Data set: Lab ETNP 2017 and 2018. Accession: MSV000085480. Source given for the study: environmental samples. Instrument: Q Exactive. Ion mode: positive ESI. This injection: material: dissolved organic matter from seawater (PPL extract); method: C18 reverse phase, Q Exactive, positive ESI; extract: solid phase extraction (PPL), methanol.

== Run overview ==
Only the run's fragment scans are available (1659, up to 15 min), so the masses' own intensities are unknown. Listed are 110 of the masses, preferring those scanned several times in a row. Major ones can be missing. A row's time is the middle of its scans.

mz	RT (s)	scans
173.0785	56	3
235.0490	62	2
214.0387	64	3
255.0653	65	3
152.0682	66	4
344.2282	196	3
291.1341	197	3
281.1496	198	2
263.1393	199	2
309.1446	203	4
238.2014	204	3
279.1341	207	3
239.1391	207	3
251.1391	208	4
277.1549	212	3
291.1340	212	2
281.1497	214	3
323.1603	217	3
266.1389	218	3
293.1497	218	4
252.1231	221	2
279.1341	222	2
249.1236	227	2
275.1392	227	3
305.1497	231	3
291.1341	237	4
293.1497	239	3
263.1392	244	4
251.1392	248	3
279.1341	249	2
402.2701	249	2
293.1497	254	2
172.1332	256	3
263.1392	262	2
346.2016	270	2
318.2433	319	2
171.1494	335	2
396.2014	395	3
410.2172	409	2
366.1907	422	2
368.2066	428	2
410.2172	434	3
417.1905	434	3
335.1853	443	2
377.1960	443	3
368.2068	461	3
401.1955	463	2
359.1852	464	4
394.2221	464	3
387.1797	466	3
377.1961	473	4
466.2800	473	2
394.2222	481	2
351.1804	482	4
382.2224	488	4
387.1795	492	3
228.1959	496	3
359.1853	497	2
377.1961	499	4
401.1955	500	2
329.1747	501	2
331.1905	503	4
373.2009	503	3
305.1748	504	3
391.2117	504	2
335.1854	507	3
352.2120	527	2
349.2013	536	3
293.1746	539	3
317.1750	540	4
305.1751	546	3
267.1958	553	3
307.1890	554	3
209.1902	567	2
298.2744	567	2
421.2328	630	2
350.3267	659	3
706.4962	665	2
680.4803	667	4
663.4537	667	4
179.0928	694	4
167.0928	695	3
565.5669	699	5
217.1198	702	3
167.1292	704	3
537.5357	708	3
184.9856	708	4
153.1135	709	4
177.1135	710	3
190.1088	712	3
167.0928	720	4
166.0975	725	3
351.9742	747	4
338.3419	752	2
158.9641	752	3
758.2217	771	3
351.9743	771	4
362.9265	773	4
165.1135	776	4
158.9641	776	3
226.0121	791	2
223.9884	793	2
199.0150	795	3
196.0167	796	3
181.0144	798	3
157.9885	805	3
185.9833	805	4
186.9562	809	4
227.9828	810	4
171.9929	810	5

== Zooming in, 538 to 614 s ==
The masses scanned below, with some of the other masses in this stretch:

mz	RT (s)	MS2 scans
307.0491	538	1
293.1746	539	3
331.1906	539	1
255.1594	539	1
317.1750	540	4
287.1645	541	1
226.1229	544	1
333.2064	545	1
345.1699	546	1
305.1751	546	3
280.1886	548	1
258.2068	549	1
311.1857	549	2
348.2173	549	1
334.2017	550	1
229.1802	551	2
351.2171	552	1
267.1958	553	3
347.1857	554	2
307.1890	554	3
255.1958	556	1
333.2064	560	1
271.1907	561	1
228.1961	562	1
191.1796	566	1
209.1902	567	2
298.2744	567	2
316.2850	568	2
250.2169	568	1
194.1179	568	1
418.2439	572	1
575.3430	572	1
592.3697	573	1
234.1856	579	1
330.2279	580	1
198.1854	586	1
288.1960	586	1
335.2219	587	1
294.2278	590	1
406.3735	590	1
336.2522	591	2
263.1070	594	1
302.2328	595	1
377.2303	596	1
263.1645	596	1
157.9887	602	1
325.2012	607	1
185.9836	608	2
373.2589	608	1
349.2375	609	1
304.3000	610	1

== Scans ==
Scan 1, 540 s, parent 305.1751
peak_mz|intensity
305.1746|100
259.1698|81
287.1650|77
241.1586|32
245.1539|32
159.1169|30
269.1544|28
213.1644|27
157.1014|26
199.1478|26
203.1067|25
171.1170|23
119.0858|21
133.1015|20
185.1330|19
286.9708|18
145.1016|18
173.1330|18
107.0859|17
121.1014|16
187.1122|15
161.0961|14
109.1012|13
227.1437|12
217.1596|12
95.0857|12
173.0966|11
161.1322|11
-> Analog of Psilostachyin B (C=C1C(=O)OC2C1CCC(C)=C1CCC(=O)OC12C); mass difference +42.0470, +C3H6. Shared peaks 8, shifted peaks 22. So [M+H]+ of C18H24O4. Treat the relationship as a lead only.
Peak formulas, by exact mass:
107.0859 C8H11+
109.1012 C8H13+
119.0858 C9H11+
121.1014 C9H13+
133.1015 C10H13+
145.1016 C11H13+
157.1014 C12H13+
159.1169 C12H15+
161.0961 C11H13O+
161.1322 C12H17+
171.1170 C13H15+
173.1330 C13H17+
185.1330 C14H17+
187.1122 C13H15O+
199.1478 C15H19+
203.1067 C13H15O2+
213.1644 C16H21+ (loss of C2H4O4)
217.1596 C15H21O+ (loss of C3H4O3)
227.1437 C16H19O+ (loss of C2H6O3)
241.1586 C17H21O+ (loss of CH2O2 + H2O)
245.1539 C16H21O2+ (loss of C2H4O2)
259.1698 C17H23O2+ (loss of CH2O2)
269.1544 C18H21O2+ (loss of 2 H2O)
287.1650 C18H23O3+ (loss of H2O)
305.1746 C18H25O4+ (precursor)

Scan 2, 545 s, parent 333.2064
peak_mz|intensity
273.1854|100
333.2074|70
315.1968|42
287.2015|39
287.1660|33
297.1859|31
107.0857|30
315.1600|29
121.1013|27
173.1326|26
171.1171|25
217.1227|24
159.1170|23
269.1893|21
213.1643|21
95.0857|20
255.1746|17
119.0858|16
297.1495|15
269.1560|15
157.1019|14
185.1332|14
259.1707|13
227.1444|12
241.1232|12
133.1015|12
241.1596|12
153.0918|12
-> Composition C20H29O4+; not identified further.
Peak formulas, by exact mass:
95.0857 C7H11+
107.0857 C8H11+
119.0858 C9H11+
121.1013 C9H13+
133.1015 C10H13+
153.0918 C9H13O2+
157.1019 C12H13+
159.1170 C12H15+
171.1171 C13H15+
173.1326 C13H17+
185.1332 C14H17+
213.1643 C16H21+
217.1227 C14H17O2+
241.1596 C17H21O+ (loss of C3H8O3)
255.1746 C18H23O+ (loss of C2H6O3)
273.1854 C18H25O2+ (loss of C2H4O2)
287.2015 C19H27O2+ (loss of CH2O2)
297.1859 C20H25O2+ (loss of 2 H2O)
315.1968 C20H27O3+ (loss of H2O)
333.2074 C20H29O4+ (precursor)

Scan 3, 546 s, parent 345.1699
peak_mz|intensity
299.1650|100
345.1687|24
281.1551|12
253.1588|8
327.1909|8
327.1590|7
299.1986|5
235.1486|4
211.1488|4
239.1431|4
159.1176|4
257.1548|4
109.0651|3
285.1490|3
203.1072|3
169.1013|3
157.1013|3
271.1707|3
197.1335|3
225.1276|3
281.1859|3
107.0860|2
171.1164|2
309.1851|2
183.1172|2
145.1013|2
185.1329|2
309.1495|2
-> Composition C20H25O5+; not identified further.
Peak formulas, by exact mass:
211.1488 C16H19+
235.1486 C18H19+
253.1588 C18H21O+ (loss of C2H4O4)
299.1650 C19H23O3+ (loss of CH2O2)
327.1590 C20H23O4+ (loss of H2O)
345.1687 C20H25O5+ (precursor)

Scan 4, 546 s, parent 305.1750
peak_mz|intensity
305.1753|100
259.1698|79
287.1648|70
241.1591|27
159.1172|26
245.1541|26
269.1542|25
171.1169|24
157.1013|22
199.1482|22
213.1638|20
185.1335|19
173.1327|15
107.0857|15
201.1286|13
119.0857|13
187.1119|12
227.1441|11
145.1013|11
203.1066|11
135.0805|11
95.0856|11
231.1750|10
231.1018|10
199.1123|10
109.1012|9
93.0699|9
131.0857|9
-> Composition C18H25O4+; not identified further.
Peak formulas, by exact mass:
93.0699 C7H9+
95.0856 C7H11+
107.0857 C8H11+
109.1012 C8H13+
119.0857 C9H11+
131.0857 C10H11+
135.0805 C9H11O+
145.1013 C11H13+
157.1013 C12H13+
159.1172 C12H15+
171.1169 C13H15+
173.1327 C13H17+
185.1335 C14H17+
187.1119 C13H15O+
199.1123 C14H15O+
199.1482 C15H19+
201.1286 C14H17O+
203.1066 C13H15O2+
213.1638 C16H21+ (loss of C2H4O4)
227.1441 C16H19O+ (loss of C2H6O3)
231.1018 C14H15O3+ (loss of C4H10O)
231.1750 C16H23O+ (loss of C2H2O3)
241.1591 C17H21O+ (loss of CH2O2 + H2O)
245.1541 C16H21O2+ (loss of C2H4O2)
259.1698 C17H23O2+ (loss of CH2O2)
269.1542 C18H21O2+ (loss of 2 H2O)
287.1648 C18H23O3+ (loss of H2O)
305.1753 C18H25O4+ (precursor)

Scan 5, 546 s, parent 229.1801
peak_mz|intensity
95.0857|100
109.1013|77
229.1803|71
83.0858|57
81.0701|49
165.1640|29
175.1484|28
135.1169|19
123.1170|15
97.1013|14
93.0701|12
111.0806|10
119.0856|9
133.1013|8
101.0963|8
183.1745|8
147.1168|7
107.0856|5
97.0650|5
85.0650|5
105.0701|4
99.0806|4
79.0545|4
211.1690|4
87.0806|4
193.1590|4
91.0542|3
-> Level 3: related to the [M+H-H2O]+ ion of Brassylic acid, O=C(O)CCCCCCCCCCCC(=O)O, with +H2 (+2.0157 Da). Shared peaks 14, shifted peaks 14. Ion formula C13H25O3+. Probably two more hydrogens (a reduced form); the site is not known. Treat the relationship as a lead only.
Peak formulas, by exact mass:
79.0545 C6H7+
81.0701 C6H9+
83.0858 C6H11+
85.0650 C5H9O+
87.0806 C5H11O+
91.0542 C7H7+
93.0701 C7H9+
95.0857 C7H11+
97.0650 C6H9O+
97.1013 C7H13+
99.0806 C6H11O+
101.0963 C6H13O+
105.0701 C8H9+
107.0856 C8H11+
109.1013 C8H13+
111.0806 C7H11O+
119.0856 C9H11+
123.1170 C9H15+
133.1013 C10H13+
135.1169 C10H15+
147.1168 C11H15+
165.1640 C12H21+ (loss of CH2O2 + H2O)
175.1484 C13H19+ (loss of 3 H2O)
183.1745 C12H23O+ (loss of CH2O2)
193.1590 C13H21O+ (loss of 2 H2O)
211.1690 C13H23O2+ (loss of H2O)
229.1803 C13H25O3+ (precursor)

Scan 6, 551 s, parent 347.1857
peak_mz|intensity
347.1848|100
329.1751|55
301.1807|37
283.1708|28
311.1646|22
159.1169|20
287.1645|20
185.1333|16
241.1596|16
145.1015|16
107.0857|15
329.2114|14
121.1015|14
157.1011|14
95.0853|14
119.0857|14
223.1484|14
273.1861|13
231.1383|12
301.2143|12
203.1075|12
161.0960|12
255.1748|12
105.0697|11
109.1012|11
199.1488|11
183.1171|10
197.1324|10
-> Composition C20H27O5+; not identified further.
Peak formulas, by exact mass:
95.0853 C7H11+
105.0697 C8H9+
107.0857 C8H11+
109.1012 C8H13+
119.0857 C9H11+
121.1015 C9H13+
145.1015 C11H13+
157.1011 C12H13+
159.1169 C12H15+
161.0960 C11H13O+
183.1171 C14H15+
185.1333 C14H17+
197.1324 C15H17+
199.1488 C15H19+
203.1075 C13H15O2+
223.1484 C17H19+
231.1383 C15H19O2+
241.1596 C17H21O+
255.1748 C18H23O+ (loss of C2H4O4)
273.1861 C18H25O2+ (loss of C2H2O3)
287.1645 C18H23O3+ (loss of C2H4O2)
301.1807 C19H25O3+ (loss of CH2O2)
311.1646 C20H23O3+ (loss of 2 H2O)
329.1751 C20H25O4+ (loss of H2O)
347.1848 C20H27O5+ (precursor)

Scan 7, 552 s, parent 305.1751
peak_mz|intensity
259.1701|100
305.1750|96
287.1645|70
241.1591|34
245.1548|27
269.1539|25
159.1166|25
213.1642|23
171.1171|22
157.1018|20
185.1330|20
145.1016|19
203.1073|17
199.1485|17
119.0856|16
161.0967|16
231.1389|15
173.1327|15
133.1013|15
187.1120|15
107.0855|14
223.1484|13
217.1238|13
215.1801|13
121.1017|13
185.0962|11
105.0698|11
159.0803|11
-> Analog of Psilostachyin B (C=C1C(=O)OC2C1CCC(C)=C1CCC(=O)OC12C); mass difference +42.0470, +C3H6. 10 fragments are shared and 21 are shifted. That gives C18H24O4 ([M+H]+). Treat the relationship as a lead only.
Peak formulas, by exact mass:
105.0698 C8H9+
107.0855 C8H11+
119.0856 C9H11+
121.1017 C9H13+
133.1013 C10H13+
145.1016 C11H13+
157.1018 C12H13+
159.1166 C12H15+
161.0967 C11H13O+
171.1171 C13H15+
173.1327 C13H17+
185.0962 C13H13O+
185.1330 C14H17+
187.1120 C13H15O+
199.1485 C15H19+
203.1073 C13H15O2+
213.1642 C16H21+ (loss of C2H4O4)
223.1484 C17H19+
231.1389 C15H19O2+ (loss of C3H6O2)
241.1591 C17H21O+ (loss of CH2O2 + H2O)
245.1548 C16H21O2+ (loss of C2H4O2)
259.1701 C17H23O2+ (loss of CH2O2)
269.1539 C18H21O2+ (loss of 2 H2O)
287.1645 C18H23O3+ (loss of H2O)
305.1750 C18H25O4+ (precursor)

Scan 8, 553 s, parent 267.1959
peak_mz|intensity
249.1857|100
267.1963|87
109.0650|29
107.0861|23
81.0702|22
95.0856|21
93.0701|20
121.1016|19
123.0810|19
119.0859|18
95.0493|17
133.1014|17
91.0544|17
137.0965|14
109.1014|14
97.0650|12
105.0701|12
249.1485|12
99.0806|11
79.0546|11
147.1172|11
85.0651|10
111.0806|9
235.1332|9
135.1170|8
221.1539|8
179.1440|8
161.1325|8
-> Ion C16H27O3+, likely [M+H]+ of C16H26O3; structure open.
Peak formulas, by exact mass:
79.0546 C6H7+
81.0702 C6H9+
85.0651 C5H9O+
91.0544 C7H7+
93.0701 C7H9+
95.0493 C6H7O+
95.0856 C7H11+
97.0650 C6H9O+
99.0806 C6H11O+
105.0701 C8H9+
107.0861 C8H11+
109.0650 C7H9O+
109.1014 C8H13+
111.0806 C7H11O+
119.0859 C9H11+
121.1016 C9H13+
123.0810 C8H11O+
133.1014 C10H13+
135.1170 C10H15+
137.0965 C9H13O+
147.1172 C11H15+
161.1325 C12H17+
179.1440 C12H19O+ (loss of C4H8O2)
221.1539 C14H21O2+ (loss of C2H6O)
249.1857 C16H25O2+ (loss of H2O)
267.1963 C16H27O3+ (precursor)
Ranked candidates for C16H26O3 [M+H]+:
9-(5-propylfuran-2-yl)nonanoic acid, CCCc1ccc(CCCCCCCCC(=O)O)o1: 8%
3,4-Dimethyl-5-propyl-2-furanheptanoic acid, CCCc1oc(CCCCCCC(=O)O)c(C)c1C: 5%
not listed: 87%

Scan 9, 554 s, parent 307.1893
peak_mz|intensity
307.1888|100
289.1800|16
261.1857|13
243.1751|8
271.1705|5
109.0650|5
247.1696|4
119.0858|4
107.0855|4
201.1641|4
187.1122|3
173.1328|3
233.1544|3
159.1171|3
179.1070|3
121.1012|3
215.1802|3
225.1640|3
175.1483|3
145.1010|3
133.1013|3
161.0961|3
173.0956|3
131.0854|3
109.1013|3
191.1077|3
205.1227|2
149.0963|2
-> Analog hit: parthenolide | C=C1C(=O)OC2C1CCC(C)=CCCC1(C)OC21 | [M+H]+ | delta +58.0419 | +C3H6O. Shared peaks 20, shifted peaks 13. So [M+H]+ of C18H26O4. The link is tentative.
Peak formulas, by exact mass:
107.0855 C8H11+
109.0650 C7H9O+
109.1013 C8H13+
119.0858 C9H11+
121.1012 C9H13+
131.0854 C10H11+
133.1013 C10H13+
145.1010 C11H13+
149.0963 C10H13O+
159.1171 C12H15+
161.0961 C11H13O+
173.0956 C12H13O+
175.1483 C13H19+
179.1070 C11H15O2+
187.1122 C13H15O+
191.1077 C12H15O2+
205.1227 C13H17O2+
233.1544 C15H21O2+ (loss of C3H6O2)
243.1751 C17H23O+ (loss of CH2O2 + H2O)
247.1696 C16H23O2+ (loss of C2H4O2)
261.1857 C17H25O2+ (loss of CH2O2)
271.1705 C18H23O2+ (loss of 2 H2O)
289.1800 C18H25O3+ (loss of H2O)
307.1888 C18H27O4+ (precursor)

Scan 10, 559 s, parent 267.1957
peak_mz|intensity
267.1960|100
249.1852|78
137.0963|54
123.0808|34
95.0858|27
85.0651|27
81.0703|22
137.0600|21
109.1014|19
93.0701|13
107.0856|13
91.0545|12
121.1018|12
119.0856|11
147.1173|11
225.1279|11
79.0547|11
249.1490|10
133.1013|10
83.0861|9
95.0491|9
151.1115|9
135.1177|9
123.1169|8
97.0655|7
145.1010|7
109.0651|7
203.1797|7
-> Ion C16H27O3+, likely [M+H]+ of C16H26O3; structure open.
Peak formulas, by exact mass:
79.0547 C6H7+
81.0703 C6H9+
83.0861 C6H11+
85.0651 C5H9O+
91.0545 C7H7+
93.0701 C7H9+
95.0491 C6H7O+
95.0858 C7H11+
97.0655 C6H9O+
107.0856 C8H11+
109.0651 C7H9O+
109.1014 C8H13+
119.0856 C9H11+
121.1018 C9H13+
123.0808 C8H11O+
123.1169 C9H15+
133.1013 C10H13+
135.1177 C10H15+
137.0600 C8H9O2+
137.0963 C9H13O+
145.1010 C11H13+
147.1173 C11H15+
151.1115 C10H15O+
203.1797 C15H23+ (loss of CH2O2 + H2O)
249.1852 C16H25O2+ (loss of H2O)
267.1960 C16H27O3+ (precursor)
Ranked candidates for C16H26O3 [M+H]+:
9-(5-propylfuran-2-yl)nonanoic acid, CCCc1ccc(CCCCCCCCC(=O)O)o1: 24%
5-Butyl-2-furanoctanoic acid, CCCCc1ccc(CCCCCCCC(=O)O)o1: 13%
not listed: 63%

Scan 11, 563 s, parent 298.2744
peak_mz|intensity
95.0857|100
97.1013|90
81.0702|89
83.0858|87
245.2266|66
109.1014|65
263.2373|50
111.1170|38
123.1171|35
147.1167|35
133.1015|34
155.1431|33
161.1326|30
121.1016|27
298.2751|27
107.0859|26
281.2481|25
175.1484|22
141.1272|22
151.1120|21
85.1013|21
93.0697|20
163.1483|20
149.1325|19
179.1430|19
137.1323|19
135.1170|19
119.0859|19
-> Composition C18H36NO2+; not identified further. Class: Fatty Acyls.
Peak formulas, by exact mass:
81.0702 C6H9+
83.0858 C6H11+
85.1013 C6H13+
93.0697 C7H9+
95.0857 C7H11+
97.1013 C7H13+
107.0859 C8H11+
109.1014 C8H13+
111.1170 C8H15+
119.0859 C9H11+
121.1016 C9H13+
123.1171 C9H15+
133.1015 C10H13+
135.1170 C10H15+
137.1323 C10H17+
141.1272 C9H17O+
147.1167 C11H15+
149.1325 C11H17+
151.1120 C10H15O+
155.1431 C10H19O+
161.1326 C12H17+
163.1483 C12H19+
245.2266 C18H29+ (loss of 2 H2O + NH3)
263.2373 C18H31O+ (loss of H2O + NH3)
281.2481 C18H33O2+ (loss of NH3)
298.2751 C18H36NO2+ (precursor)

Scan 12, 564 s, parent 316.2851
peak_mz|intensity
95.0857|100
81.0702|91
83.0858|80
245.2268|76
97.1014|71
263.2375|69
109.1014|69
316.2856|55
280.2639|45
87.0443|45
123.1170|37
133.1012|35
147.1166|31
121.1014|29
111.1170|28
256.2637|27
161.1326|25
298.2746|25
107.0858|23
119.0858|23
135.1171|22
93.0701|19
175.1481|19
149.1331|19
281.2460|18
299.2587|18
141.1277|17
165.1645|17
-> Composition C18H38NO3+; not identified further.
Peak formulas, by exact mass:
81.0702 C6H9+
83.0858 C6H11+
87.0443 C4H7O2+
93.0701 C7H9+
95.0857 C7H11+
97.1014 C7H13+
107.0858 C8H11+
109.1014 C8H13+
111.1170 C8H15+
119.0858 C9H11+
121.1014 C9H13+
123.1170 C9H15+
133.1012 C10H13+
135.1171 C10H15+
141.1277 C9H17O+
147.1166 C11H15+
149.1331 C11H17+
161.1326 C12H17+
165.1645 C12H21+
245.2268 C18H29+
256.2637 C16H34NO+ (loss of C2H4O2)
263.2375 C18H31O+ (loss of 2 H2O + NH3)
280.2639 C18H34NO+ (loss of 2 H2O)
298.2746 C18H36NO2+ (loss of H2O)
299.2587 C18H35O3+ (loss of NH3)
316.2856 C18H38NO3+ (precursor)

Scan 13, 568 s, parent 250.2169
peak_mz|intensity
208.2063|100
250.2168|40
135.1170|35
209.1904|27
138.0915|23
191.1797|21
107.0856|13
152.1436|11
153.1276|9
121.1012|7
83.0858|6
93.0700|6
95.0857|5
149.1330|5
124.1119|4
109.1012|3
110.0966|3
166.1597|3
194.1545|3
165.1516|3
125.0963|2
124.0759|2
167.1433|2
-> Composition C16H28NO+; not identified further.
Peak formulas, by exact mass:
83.0858 C6H11+
93.0700 C7H9+
95.0857 C7H11+
107.0856 C8H11+
121.1012 C9H13+
135.1170 C10H15+
138.0915 C8H12NO+
149.1330 C11H17+
152.1436 C10H18N+ (loss of C6H10O)
153.1276 C10H17O+ (loss of C6H11N)
191.1797 C14H23+ (loss of C2H5NO)
208.2063 C14H26N+ (loss of C2H2O)
209.1904 C14H25O+ (loss of C2H3N)
250.2168 C16H28NO+ (precursor)

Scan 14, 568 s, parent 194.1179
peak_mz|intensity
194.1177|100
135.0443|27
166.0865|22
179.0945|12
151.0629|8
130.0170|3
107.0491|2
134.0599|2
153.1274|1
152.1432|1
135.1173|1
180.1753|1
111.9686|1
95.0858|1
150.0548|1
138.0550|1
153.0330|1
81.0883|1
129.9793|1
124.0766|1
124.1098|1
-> Composition C11H16NO2+; not identified further.
Peak formulas, by exact mass:
107.0491 C7H7O+ (loss of C4H9NO)
134.0599 C8H8NO+ (loss of C3H8O)
135.0443 C8H7O2+ (loss of C3H9N)
151.0629 C8H9NO2+•
166.0865 C9H12NO2+ (loss of C2H4)
179.0945 C10H13NO2+•
194.1177 C11H16NO2+ (precursor)
Ranked candidates:
Ethyl 4-(dimethylamino)benzoate, CCOC(=O)c1ccc(N(C)C)cc1 as [M+H]+: 24%
2-ethoxy-4-[1-hydroxy-2-(methylamino)ethyl]phenol, CCOc1cc(C(O)CNC)ccc1O as [M+H-H2O]+: 7%
not listed: 69%

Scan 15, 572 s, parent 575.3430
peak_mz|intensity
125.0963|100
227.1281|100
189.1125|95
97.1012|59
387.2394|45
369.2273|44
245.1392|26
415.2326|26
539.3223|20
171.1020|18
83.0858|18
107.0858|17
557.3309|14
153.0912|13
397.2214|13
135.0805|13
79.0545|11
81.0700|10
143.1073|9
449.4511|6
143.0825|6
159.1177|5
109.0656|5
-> Best ion formula, uncertain: C29H51O11+.
Peak formulas, by exact mass:
79.0545 C6H7+
81.0700 C6H9+
83.0858 C6H11+
97.1012 C7H13+
107.0858 C8H11+
109.0656 C7H9O+
125.0963 C8H13O+
135.0805 C9H11O+
143.1073 C8H15O2+
153.0912 C9H13O2+
159.1177 C12H15+
171.1020 C9H15O3+
189.1125 C9H17O4+
227.1281 C12H19O4+
245.1392 C12H21O5+
369.2273 C20H33O6+
387.2394 C20H35O7+
397.2214 C21H33O7+
415.2326 C21H35O8+
539.3223 C29H47O9+ (loss of 2 H2O)
557.3309 C29H49O10+ (loss of H2O)

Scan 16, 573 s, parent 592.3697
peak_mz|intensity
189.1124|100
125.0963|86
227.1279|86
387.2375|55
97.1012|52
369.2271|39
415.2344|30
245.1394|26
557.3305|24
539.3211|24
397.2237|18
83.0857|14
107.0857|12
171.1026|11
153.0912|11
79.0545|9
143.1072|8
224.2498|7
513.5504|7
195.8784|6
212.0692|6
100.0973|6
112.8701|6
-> Ion C29H54NO11+, likely [M+NH4]+ of C29H50O11; structure open.
Peak formulas, by exact mass:
79.0545 C6H7+
83.0857 C6H11+
97.1012 C7H13+
107.0857 C8H11+
125.0963 C8H13O+
143.1072 C8H15O2+
153.0912 C9H13O2+
171.1026 C9H15O3+
189.1124 C9H17O4+
227.1279 C12H19O4+
245.1394 C12H21O5+
369.2271 C20H33O6+
387.2375 C20H35O7+
415.2344 C21H35O8+
539.3211 C29H47O9+ (loss of 2 H2O + NH3)

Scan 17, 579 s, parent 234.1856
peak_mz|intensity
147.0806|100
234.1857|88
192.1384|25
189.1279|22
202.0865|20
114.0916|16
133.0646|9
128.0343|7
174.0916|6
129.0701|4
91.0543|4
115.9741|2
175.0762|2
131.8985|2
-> Ion C15H24NO+, likely [M+H]+ of C15H23NO; structure open.
Peak formulas, by exact mass:
114.0916 C6H12NO+
133.0646 C9H9O+
147.0806 C10H11O+ (loss of C5H13N)
189.1279 C13H17O+ (loss of C2H7N)
192.1384 C12H18NO+ (loss of C3H6)
234.1857 C15H24NO+ (precursor)

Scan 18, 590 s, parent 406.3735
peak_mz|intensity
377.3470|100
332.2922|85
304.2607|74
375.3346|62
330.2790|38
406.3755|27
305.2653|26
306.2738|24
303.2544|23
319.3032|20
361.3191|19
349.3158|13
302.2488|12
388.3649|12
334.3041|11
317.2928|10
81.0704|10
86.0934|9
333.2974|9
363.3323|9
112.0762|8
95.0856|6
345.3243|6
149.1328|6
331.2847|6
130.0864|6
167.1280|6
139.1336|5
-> Fragments with one fitting formula: 149.1328 C11H17+, 130.0864 C6H12NO2+, 112.0762 C6H10NO+, 95.0856 C7H11+, 81.0704 C6H9+.

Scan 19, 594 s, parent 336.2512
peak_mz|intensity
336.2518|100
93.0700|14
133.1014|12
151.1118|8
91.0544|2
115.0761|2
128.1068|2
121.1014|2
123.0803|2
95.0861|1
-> Composition C18H35NNaO3+; not identified further. This ion alone may not settle the call.
Peak formulas, by exact mass:
91.0544 C7H7+
93.0700 C7H9+
95.0861 C7H11+
115.0761 C6H11O2+
121.1014 C9H13+
123.0803 C8H11O+
128.1068 C7H14NO+
133.1014 C10H13+
151.1118 C10H15O+
336.2518 C18H35NNaO3+ (precursor)

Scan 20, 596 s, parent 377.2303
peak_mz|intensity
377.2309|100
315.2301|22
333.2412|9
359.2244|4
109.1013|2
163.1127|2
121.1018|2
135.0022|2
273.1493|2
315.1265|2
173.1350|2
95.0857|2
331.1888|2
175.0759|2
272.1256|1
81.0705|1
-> Ion C20H34NaO5+, likely [M+Na]+ of C20H34O5; structure open.
Peak formulas, by exact mass:
81.0705 C6H9+
95.0857 C7H11+
109.1013 C8H13+
121.1018 C9H13+
163.1127 C11H15O+
175.0759 C11H11O2+
315.2301 C19H32NaO2+ (loss of CH2O3)
331.1888 C18H28NaO4+ (loss of C2H6O)
333.2412 C19H34NaO3+ (loss of CO2)
377.2309 C20H34NaO5+ (precursor)

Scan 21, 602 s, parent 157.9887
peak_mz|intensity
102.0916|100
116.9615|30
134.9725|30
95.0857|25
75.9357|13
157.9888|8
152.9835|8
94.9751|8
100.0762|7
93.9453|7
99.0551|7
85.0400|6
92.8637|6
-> Reads as inorganic or metal-containing ion.

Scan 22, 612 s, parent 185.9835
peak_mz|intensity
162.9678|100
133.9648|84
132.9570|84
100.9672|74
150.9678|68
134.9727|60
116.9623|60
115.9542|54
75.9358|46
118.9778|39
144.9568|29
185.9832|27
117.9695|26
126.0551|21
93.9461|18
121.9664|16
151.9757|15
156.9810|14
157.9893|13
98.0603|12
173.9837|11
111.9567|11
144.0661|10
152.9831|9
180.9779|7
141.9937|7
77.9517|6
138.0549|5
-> Reads as inorganic or metal-containing ion.

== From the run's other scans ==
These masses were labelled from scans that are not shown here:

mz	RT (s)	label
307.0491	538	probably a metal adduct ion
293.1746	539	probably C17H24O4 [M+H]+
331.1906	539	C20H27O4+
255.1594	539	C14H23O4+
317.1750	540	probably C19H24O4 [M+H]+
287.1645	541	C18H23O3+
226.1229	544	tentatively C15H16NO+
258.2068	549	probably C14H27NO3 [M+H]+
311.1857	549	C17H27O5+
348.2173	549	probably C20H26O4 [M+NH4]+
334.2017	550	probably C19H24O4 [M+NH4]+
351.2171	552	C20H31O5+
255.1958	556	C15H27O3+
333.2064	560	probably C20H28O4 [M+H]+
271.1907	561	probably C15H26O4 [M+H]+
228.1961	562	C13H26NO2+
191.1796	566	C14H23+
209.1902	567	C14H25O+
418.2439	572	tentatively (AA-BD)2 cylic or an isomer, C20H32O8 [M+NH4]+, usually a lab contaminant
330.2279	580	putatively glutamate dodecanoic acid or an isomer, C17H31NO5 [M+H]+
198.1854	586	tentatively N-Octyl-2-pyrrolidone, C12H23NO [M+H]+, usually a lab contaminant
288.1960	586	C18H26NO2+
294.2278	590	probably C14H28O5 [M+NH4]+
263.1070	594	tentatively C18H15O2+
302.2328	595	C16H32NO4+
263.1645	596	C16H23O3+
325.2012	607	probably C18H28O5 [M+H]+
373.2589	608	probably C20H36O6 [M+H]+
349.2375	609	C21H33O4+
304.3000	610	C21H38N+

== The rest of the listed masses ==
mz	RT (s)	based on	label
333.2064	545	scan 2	C20H29O4+
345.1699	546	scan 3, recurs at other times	C20H25O5+ (perhaps background, or a peak's tail)
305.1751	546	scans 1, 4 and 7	probably C18H24O4 [M+H]+
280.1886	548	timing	probably [M+Na]+ of the molecule that gives 258.2068 (C14H27NO3)
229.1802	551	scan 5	C13H25O3+
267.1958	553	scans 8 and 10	probably C16H26O3 [M+H]+
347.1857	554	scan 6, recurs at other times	C20H27O5+ (perhaps background, or a peak's tail)
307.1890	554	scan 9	probably C18H26O4 [M+H]+
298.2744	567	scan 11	C18H36NO2+
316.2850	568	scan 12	C18H38NO3+
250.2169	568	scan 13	C16H28NO+
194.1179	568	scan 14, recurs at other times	C11H16NO2+ (perhaps background, or a peak's tail)
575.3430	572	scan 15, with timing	probably [M+H]+ of the molecule that gives 592.3697 (C29H50O11)
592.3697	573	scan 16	probably C29H50O11 [M+NH4]+
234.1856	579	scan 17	probably C15H23NO [M+H]+
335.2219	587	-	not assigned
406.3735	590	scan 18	not assigned
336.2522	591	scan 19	probably C18H35NNaO3+
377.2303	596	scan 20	probably C20H34O5 [M+Na]+
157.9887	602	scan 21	probably an inorganic or metal-containing ion
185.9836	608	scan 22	probably an inorganic or metal-containing ion

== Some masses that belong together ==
- At 549 s, 2 masses probably come from one molecule, C14H27NO3: 258.2068 [M+H]+ and 280.1886 [M+Na]+.
- At 573 s, 2 masses probably come from one molecule, C29H50O11: 592.3697 [M+NH4]+ and 575.3430 [M+H]+.